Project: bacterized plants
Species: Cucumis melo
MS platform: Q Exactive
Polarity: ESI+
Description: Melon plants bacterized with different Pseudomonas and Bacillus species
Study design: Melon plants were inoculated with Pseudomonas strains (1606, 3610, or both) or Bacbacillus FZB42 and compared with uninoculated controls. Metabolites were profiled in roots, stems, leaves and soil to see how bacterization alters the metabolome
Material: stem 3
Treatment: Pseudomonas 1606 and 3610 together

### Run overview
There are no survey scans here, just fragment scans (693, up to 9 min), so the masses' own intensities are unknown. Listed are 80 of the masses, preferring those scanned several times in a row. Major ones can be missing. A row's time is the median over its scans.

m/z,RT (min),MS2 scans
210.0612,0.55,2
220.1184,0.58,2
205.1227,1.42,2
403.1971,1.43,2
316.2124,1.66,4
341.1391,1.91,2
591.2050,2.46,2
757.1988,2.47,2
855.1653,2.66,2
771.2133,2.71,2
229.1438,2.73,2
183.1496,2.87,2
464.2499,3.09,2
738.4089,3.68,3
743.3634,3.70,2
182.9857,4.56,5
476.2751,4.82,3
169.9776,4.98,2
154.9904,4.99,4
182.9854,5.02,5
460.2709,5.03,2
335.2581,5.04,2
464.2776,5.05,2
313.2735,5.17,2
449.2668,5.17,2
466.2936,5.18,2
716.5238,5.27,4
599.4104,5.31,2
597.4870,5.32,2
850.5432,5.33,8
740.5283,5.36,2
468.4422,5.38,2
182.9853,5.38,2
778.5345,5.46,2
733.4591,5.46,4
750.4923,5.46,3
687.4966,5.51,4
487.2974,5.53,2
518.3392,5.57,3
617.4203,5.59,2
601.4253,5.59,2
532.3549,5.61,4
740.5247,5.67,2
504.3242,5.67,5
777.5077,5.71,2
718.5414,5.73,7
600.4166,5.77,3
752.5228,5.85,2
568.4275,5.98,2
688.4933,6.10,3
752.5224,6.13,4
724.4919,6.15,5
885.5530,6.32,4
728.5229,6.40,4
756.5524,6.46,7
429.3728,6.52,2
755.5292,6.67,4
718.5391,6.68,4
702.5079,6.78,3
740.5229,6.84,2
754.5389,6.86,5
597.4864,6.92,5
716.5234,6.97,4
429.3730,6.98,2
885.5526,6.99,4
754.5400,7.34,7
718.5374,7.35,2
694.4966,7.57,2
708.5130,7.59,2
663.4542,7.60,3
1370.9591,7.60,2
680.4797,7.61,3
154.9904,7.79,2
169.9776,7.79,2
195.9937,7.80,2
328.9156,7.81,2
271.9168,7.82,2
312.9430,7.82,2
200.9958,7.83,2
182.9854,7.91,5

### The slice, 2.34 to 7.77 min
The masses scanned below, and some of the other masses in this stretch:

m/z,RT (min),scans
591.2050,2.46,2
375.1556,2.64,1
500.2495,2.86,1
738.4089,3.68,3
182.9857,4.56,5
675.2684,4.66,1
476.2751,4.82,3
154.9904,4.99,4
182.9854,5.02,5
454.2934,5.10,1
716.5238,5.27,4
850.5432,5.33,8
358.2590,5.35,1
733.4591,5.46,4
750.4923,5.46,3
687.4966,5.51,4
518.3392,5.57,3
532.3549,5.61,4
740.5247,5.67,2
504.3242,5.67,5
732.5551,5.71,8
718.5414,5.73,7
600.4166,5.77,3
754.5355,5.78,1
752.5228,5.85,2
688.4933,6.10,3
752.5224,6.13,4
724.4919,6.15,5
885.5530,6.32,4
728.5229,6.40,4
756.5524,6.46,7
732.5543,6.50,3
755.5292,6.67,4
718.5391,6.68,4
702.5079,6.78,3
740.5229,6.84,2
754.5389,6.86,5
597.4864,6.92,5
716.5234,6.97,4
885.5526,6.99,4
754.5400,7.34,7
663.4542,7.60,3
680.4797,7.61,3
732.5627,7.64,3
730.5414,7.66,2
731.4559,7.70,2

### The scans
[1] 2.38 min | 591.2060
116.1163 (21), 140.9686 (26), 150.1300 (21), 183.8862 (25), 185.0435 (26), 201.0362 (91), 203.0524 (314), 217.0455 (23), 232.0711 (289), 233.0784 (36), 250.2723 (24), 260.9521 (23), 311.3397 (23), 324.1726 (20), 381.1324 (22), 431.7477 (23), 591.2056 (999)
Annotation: Likely formula C27H36O13 ([M+Na]+, ion C27H36NaO13+). (p = 0.92).
Fragment ions:
  591.2056: C27H36NaO13+ precursor
  381.1324: C20H22NaO6+
  233.0784: C11H14NaO4+
  232.0711: C11H13NaO4+•
  203.0524: C6H12NaO6+
  201.0362: C6H10NaO6+
Possible structures for C27H36O13 [M+Na]+ (probability):
  Guaiacylglycerol beta-sinapyl ether 7-O-glucoside, COc1cc(C(OC2OC(CO)C(O)C(O)C2O)C(CO)Oc2c(OC)cc(C=CCO)cc2OC)ccc1O 0.46
  COc1cc(C=CCO)ccc1OC(CO)C(OC1OC(CO)C(O)C(O)C1O)c1cc(OC)c(O)c(OC)c1 0.13
  Citrusin B, COc1cc(C(O)C(CO)Oc2c(OC)cc(C=CCO)cc2OC)ccc1OC1OC(CO)C(O)C(O)C1O 0.06
  other 0.35

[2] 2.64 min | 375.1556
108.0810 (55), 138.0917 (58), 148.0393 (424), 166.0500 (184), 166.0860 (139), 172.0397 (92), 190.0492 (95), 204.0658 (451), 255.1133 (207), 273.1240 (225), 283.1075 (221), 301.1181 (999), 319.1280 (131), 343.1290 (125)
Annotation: Likely formula C19H22N2O6 ([M+H]+, ion C19H23N2O6+). (p = 0.86).
Fragment ions:
  343.1290: C18H19N2O5+
  319.1280: C16H19N2O5+
  301.1181: C16H17N2O4+
  283.1075: C16H15N2O3+
  273.1240: C15H17N2O3+
  255.1133: C15H15N2O2+
  204.0658: C11H10NO3+
  190.0492: C10H8NO3+
  172.0397: C10H6NO2+
  166.0860: C9H12NO2+
  166.0500: C8H8NO3+
  148.0393: C8H6NO2+
  138.0917: C8H12NO+
  108.0810: C7H10N+

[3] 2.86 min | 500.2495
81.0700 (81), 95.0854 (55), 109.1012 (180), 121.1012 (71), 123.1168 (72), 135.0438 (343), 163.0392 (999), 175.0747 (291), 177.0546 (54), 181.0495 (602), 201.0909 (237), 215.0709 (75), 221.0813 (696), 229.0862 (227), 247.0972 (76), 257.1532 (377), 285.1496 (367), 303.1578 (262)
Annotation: Likely formula C24H34O10 ([M+NH4]+, ion C24H38NO10+). (p = 0.98).
Fragment ions:
  257.1532: C17H21O2+
  247.0972: C14H15O4+
  229.0862: C14H13O3+
  221.0813: C12H13O4+
  215.0709: C13H11O3+
  201.0909: C13H13O2+
  181.0495: C9H9O4+
  177.0546: C10H9O3+
  175.0747: C11H11O2+
  163.0392: C9H7O3+
  135.0438: C8H7O2+
  123.1168: C9H15+
  109.1012: C8H13+
  95.0854: C7H11+
  81.0700: C6H9+

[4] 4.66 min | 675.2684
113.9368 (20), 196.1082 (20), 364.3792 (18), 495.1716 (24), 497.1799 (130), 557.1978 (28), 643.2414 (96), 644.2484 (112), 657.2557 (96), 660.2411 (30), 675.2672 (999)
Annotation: Ion C33H41F2N4O7S+; neutral C33H40F2N4O7S, RDBE 15; structure open.
Fragment ions:
  675.2672: C33H41F2N4O7S+ precursor
  660.2411: C32H38F2N4O7S+•
  657.2557: C33H39F2N4O6S+
  644.2484: C32H38F2N4O6S+•
  643.2414: C32H37F2N4O6S+
  196.1082: C9H14N3O2+

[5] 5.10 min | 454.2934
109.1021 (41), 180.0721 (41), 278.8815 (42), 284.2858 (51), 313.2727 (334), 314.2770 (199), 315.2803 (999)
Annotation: Lipid: LPE 16:0 (C21H44NO7P, [M+H]+).
Fragment ions:
  109.1021: C8H13+

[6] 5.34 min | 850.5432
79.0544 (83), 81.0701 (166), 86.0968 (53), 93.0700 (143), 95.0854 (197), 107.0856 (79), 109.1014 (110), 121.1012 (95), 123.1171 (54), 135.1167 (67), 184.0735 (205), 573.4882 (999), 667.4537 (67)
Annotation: The ion is C43H81NO13P+. (p = 0.99).
Fragment ions:
  667.4537: C34H68O10P+
  573.4882: C37H65O4+
  184.0735: C5H15NO4P+
  135.1167: C10H15+
  123.1171: C9H15+
  109.1014: C8H13+
  107.0856: C8H11+
  95.0854: C7H11+
  93.0700: C7H9+
  81.0701: C6H9+
  79.0544: C6H7+

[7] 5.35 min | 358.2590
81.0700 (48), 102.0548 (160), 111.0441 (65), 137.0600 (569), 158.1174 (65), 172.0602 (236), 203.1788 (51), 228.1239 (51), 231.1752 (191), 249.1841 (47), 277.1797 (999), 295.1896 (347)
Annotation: Ion formula probably C19H36NO5+. (p = 0.62).
Fragment ions:
  295.1896: C17H27O4+
  277.1797: C17H25O3+
  249.1841: C16H25O2+
  231.1752: C16H23O+
  228.1239: C11H18NO4+
  172.0602: C7H10NO4+
  158.1174: C8H16NO2+
  137.0600: C8H9O2+
  111.0441: C6H7O2+
  81.0700: C6H9+

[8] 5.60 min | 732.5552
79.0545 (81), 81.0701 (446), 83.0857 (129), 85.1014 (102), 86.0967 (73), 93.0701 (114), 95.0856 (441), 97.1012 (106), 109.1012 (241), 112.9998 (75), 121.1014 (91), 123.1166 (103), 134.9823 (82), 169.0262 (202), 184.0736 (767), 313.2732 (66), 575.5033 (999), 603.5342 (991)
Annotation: The ion is C40H79NO8P+. (p = 0.98).
Fragment ions:
  603.5342: C39H71O4+
  575.5033: C37H67O4+
  313.2732: C19H37O3+
  184.0736: C5H15NO4P+
  169.0262: C4H10O5P+
  123.1166: C9H15+
  112.9998: CH6O4P+
  109.1012: C8H13+
  97.1012: C7H13+
  95.0856: C7H11+
  93.0701: C7H9+
  85.1014: C6H13+
  83.0857: C6H11+
  81.0701: C6H9+
  79.0545: C6H7+

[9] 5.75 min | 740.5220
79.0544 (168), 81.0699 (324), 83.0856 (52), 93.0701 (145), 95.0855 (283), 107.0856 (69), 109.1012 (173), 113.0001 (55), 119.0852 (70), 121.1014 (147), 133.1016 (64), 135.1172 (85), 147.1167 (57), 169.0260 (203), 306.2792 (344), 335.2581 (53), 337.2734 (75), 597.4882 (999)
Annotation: The ion is C39H76NNaO8P+. Another ion of the same compound would help confirm this. (p = 0.97).
Fragment ions:
  337.2734: C21H37O3+
  335.2581: C21H35O3+
  306.2792: C20H36NO+
  147.1167: C11H15+
  135.1172: C10H15+
  133.1016: C10H13+
  119.0852: C9H11+
  109.1012: C8H13+
  107.0856: C8H11+
  95.0855: C7H11+
  93.0701: C7H9+
  83.0856: C6H11+
  81.0699: C6H9+
  79.0544: C6H7+

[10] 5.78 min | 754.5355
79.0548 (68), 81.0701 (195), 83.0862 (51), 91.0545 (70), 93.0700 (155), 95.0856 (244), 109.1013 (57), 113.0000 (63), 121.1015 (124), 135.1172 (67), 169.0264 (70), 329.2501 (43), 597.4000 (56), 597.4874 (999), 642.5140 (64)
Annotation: The ion is C40H78NNaO8P+. Another ion of the same compound would help confirm this. (p = 0.93).
Fragment ions:
  135.1172: C10H15+
  109.1013: C8H13+
  95.0856: C7H11+
  93.0700: C7H9+
  91.0545: C7H7+
  83.0862: C6H11+
  81.0701: C6H9+
  79.0548: C6H7+

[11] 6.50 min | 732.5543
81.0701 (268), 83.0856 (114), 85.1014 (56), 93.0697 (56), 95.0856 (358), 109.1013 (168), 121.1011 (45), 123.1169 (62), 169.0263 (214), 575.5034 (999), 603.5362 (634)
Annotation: The ion is C40H79NO8P+. (p = 0.98).
Fragment ions:
  603.5362: C39H71O4+
  575.5034: C37H67O4+
  169.0263: C4H10O5P+
  123.1169: C9H15+
  109.1013: C8H13+
  95.0856: C7H11+
  93.0697: C7H9+
  85.1014: C6H13+
  83.0856: C6H11+
  81.0701: C6H9+

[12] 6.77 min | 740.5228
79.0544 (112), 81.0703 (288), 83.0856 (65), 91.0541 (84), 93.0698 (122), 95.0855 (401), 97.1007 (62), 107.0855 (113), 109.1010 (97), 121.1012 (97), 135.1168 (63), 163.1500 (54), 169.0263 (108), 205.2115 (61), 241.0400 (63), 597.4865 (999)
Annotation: The ion is C39H76NNaO8P+. Another ion of the same compound would help confirm this. (p = 0.94).
Fragment ions:
  135.1168: C10H15+
  109.1010: C8H13+
  107.0855: C8H11+
  97.1007: C7H13+
  95.0855: C7H11+
  93.0698: C7H9+
  91.0541: C7H7+
  83.0856: C6H11+
  81.0703: C6H9+
  79.0544: C6H7+

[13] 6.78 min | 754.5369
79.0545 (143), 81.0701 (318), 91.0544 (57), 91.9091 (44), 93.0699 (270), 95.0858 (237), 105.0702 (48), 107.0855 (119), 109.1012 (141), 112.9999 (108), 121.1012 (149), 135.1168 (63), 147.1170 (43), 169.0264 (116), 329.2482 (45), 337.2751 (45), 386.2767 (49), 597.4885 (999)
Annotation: The ion is C40H78NNaO8P+. Another ion of the same compound would help confirm this. (p = 0.95).
Fragment ions:
  597.4885: C39H65O4+
  337.2751: C21H37O3+
  329.2482: C22H33O2+
  147.1170: C11H15+
  135.1168: C10H15+
  109.1012: C8H13+
  107.0855: C8H11+
  105.0702: C8H9+
  95.0858: C7H11+
  93.0699: C7H9+
  91.0544: C7H7+
  81.0701: C6H9+
  79.0545: C6H7+

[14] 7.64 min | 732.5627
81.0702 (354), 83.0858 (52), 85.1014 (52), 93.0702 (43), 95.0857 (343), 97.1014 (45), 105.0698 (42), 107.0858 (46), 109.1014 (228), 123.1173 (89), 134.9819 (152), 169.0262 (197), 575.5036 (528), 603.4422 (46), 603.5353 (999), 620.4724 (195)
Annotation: Formula candidates: C40H78NO10+ 0.81. Top candidate: [M+H]+ of C40H77NO10. Assuming C40H78NO10+: assigned ions: 620.4724 C33H66NO9+, 603.5353 C39H71O4+, 575.5036 C37H67O4+, 123.1173 C9H15+, 109.1014 C8H13+, 107.0858 C8H11+, 105.0698 C8H9+, 97.1014 C7H13+, 95.0857 C7H11+, 93.0702 C7H9+, 85.1014 C6H13+, 83.0858 C6H11+, 81.0702 C6H9+.

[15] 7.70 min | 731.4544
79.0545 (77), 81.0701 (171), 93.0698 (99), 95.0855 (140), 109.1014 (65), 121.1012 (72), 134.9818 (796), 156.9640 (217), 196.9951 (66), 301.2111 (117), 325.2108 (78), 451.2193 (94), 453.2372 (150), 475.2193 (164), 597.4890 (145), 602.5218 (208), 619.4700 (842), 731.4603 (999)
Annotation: Ion formula probably C40H67NaO8P+. The selected precursor is its M+2 isotope peak. (p = 0.51)

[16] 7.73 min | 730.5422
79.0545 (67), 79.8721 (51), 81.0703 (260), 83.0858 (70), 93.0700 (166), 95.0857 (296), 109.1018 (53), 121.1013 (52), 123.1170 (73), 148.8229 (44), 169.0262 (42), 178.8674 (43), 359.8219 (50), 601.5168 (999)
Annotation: The ion is C40H77NO8P+.

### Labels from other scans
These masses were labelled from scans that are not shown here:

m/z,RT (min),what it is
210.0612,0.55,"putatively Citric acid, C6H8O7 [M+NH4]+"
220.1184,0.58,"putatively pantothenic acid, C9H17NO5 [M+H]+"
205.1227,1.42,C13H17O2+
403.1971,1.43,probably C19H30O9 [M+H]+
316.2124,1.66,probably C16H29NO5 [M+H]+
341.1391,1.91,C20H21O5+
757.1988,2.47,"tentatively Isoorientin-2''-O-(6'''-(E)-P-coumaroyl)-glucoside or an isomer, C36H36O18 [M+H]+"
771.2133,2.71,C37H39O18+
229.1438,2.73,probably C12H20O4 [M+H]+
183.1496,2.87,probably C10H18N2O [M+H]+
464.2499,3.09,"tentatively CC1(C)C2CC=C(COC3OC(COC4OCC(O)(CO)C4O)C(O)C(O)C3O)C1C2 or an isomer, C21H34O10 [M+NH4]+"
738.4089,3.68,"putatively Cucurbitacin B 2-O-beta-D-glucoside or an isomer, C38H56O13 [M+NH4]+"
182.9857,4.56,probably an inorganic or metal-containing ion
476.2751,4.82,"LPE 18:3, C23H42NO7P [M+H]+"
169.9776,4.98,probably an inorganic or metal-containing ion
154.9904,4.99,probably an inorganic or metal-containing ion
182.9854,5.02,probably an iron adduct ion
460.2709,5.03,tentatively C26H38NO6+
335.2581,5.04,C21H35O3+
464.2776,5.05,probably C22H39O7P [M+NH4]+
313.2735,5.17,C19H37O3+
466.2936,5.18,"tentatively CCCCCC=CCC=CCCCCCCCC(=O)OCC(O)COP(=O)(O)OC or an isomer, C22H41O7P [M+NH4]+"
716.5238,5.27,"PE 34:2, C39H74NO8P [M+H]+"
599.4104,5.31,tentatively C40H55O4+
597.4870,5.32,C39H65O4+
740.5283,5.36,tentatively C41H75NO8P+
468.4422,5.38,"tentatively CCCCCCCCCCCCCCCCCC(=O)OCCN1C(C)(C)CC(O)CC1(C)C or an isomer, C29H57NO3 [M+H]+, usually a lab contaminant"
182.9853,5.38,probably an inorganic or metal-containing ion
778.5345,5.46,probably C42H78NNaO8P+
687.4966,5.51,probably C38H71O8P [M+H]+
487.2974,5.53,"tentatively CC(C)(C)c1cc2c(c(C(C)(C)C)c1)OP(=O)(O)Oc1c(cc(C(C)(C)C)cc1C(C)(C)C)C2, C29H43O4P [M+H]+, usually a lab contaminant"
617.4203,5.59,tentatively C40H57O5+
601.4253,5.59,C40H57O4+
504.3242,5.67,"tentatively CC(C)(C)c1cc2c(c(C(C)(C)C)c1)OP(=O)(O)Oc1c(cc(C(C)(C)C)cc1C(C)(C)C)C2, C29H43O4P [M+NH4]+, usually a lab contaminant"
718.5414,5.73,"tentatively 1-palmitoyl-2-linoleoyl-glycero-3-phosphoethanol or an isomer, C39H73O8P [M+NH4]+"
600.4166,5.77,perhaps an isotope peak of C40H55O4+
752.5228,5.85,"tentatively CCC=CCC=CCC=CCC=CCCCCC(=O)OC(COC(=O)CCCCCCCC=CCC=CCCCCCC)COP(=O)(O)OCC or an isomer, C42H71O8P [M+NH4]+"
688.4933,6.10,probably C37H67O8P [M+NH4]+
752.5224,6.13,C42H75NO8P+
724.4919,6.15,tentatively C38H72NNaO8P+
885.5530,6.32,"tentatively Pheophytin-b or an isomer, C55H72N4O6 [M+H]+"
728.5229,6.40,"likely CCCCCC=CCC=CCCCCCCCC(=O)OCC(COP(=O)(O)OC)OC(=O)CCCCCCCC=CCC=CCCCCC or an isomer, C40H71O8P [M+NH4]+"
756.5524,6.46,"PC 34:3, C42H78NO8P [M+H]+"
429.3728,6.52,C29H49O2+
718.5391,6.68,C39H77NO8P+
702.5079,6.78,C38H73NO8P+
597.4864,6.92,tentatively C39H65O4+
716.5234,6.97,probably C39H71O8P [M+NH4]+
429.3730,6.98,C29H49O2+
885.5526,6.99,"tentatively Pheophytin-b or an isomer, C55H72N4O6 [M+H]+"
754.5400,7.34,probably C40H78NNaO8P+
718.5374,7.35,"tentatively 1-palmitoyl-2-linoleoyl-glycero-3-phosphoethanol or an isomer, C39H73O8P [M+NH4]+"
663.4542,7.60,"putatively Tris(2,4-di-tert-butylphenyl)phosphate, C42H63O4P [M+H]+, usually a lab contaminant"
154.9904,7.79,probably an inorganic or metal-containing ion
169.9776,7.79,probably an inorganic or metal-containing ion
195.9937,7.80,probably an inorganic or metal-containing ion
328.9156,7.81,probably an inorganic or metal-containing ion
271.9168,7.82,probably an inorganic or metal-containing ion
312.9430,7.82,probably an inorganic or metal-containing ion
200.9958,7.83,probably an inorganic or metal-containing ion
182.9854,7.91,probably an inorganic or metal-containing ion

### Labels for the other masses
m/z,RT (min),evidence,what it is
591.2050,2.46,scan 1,probably C27H36O13 [M+Na]+
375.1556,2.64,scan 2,probably C19H22N2O6 [M+H]+
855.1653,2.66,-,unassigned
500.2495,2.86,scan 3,probably C24H34O10 [M+NH4]+
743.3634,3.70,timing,probably [M+Na]+ of the molecule that gives 738.4089 (putatively Cucurbitacin B 2-O-beta-D-glucoside or an isomer)
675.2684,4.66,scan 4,C33H41F2N4O7S+
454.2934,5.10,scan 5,"LPE 16:0, C21H44NO7P [M+H]+"
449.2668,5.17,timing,probably [M+H]+ of the molecule that gives 466.2936 (tentatively CCCCCC=CCC=CCCCCCCCC(=O)OCC(O)COP(=O)(O)OC or an isomer)
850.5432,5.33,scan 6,C43H81NO13P+
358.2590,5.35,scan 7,tentatively C19H36NO5+
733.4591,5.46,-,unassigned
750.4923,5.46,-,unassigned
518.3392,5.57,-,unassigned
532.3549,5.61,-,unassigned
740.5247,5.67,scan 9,probably C39H76NNaO8P+
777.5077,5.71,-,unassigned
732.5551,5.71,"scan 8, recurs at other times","C40H79NO8P+ (perhaps background, or a peak's tail)"
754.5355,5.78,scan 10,probably C40H78NNaO8P+
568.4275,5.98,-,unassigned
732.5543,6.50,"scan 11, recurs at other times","C40H79NO8P+ (perhaps background, or a peak's tail)"
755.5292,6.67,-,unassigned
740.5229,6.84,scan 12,probably C39H76NNaO8P+
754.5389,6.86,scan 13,probably C40H78NNaO8P+
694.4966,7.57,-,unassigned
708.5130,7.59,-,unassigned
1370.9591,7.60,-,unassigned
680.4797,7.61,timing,"probably [M+NH4]+ of the molecule that gives 663.4542 (putatively Tris(2,4-di-tert-butylphenyl)phosphate), usually a lab contaminant"
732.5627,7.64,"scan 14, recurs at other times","unassigned (perhaps background, or a peak's tail)"
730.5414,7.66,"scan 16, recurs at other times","probably C40H77NO8P+ (perhaps background, or a peak's tail)"
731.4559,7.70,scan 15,perhaps an isotope peak of C40H67NaO8P+

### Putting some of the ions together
- At 3.68 min, 2 masses probably come from one molecule, putatively Cucurbitacin B 2-O-beta-D-glucoside or an isomer (C38H56O13): 738.4089 [M+NH4]+ and 743.3634 [M+Na]+.
- At 5.18 min, 2 masses probably come from one molecule, tentatively CCCCCC=CCC=CCCCCCCCC(=O)OCC(O)COP(=O)(O)OC or an isomer (C22H41O7P): 466.2936 [M+NH4]+ and 449.2668 [M+H]+.
- At 7.60 min, 2 masses probably come from one molecule, putatively Tris(2,4-di-tert-butylphenyl)phosphate (C42H63O4P), usually a lab contaminant: 663.4542 [M+H]+ and 680.4797 [M+NH4]+.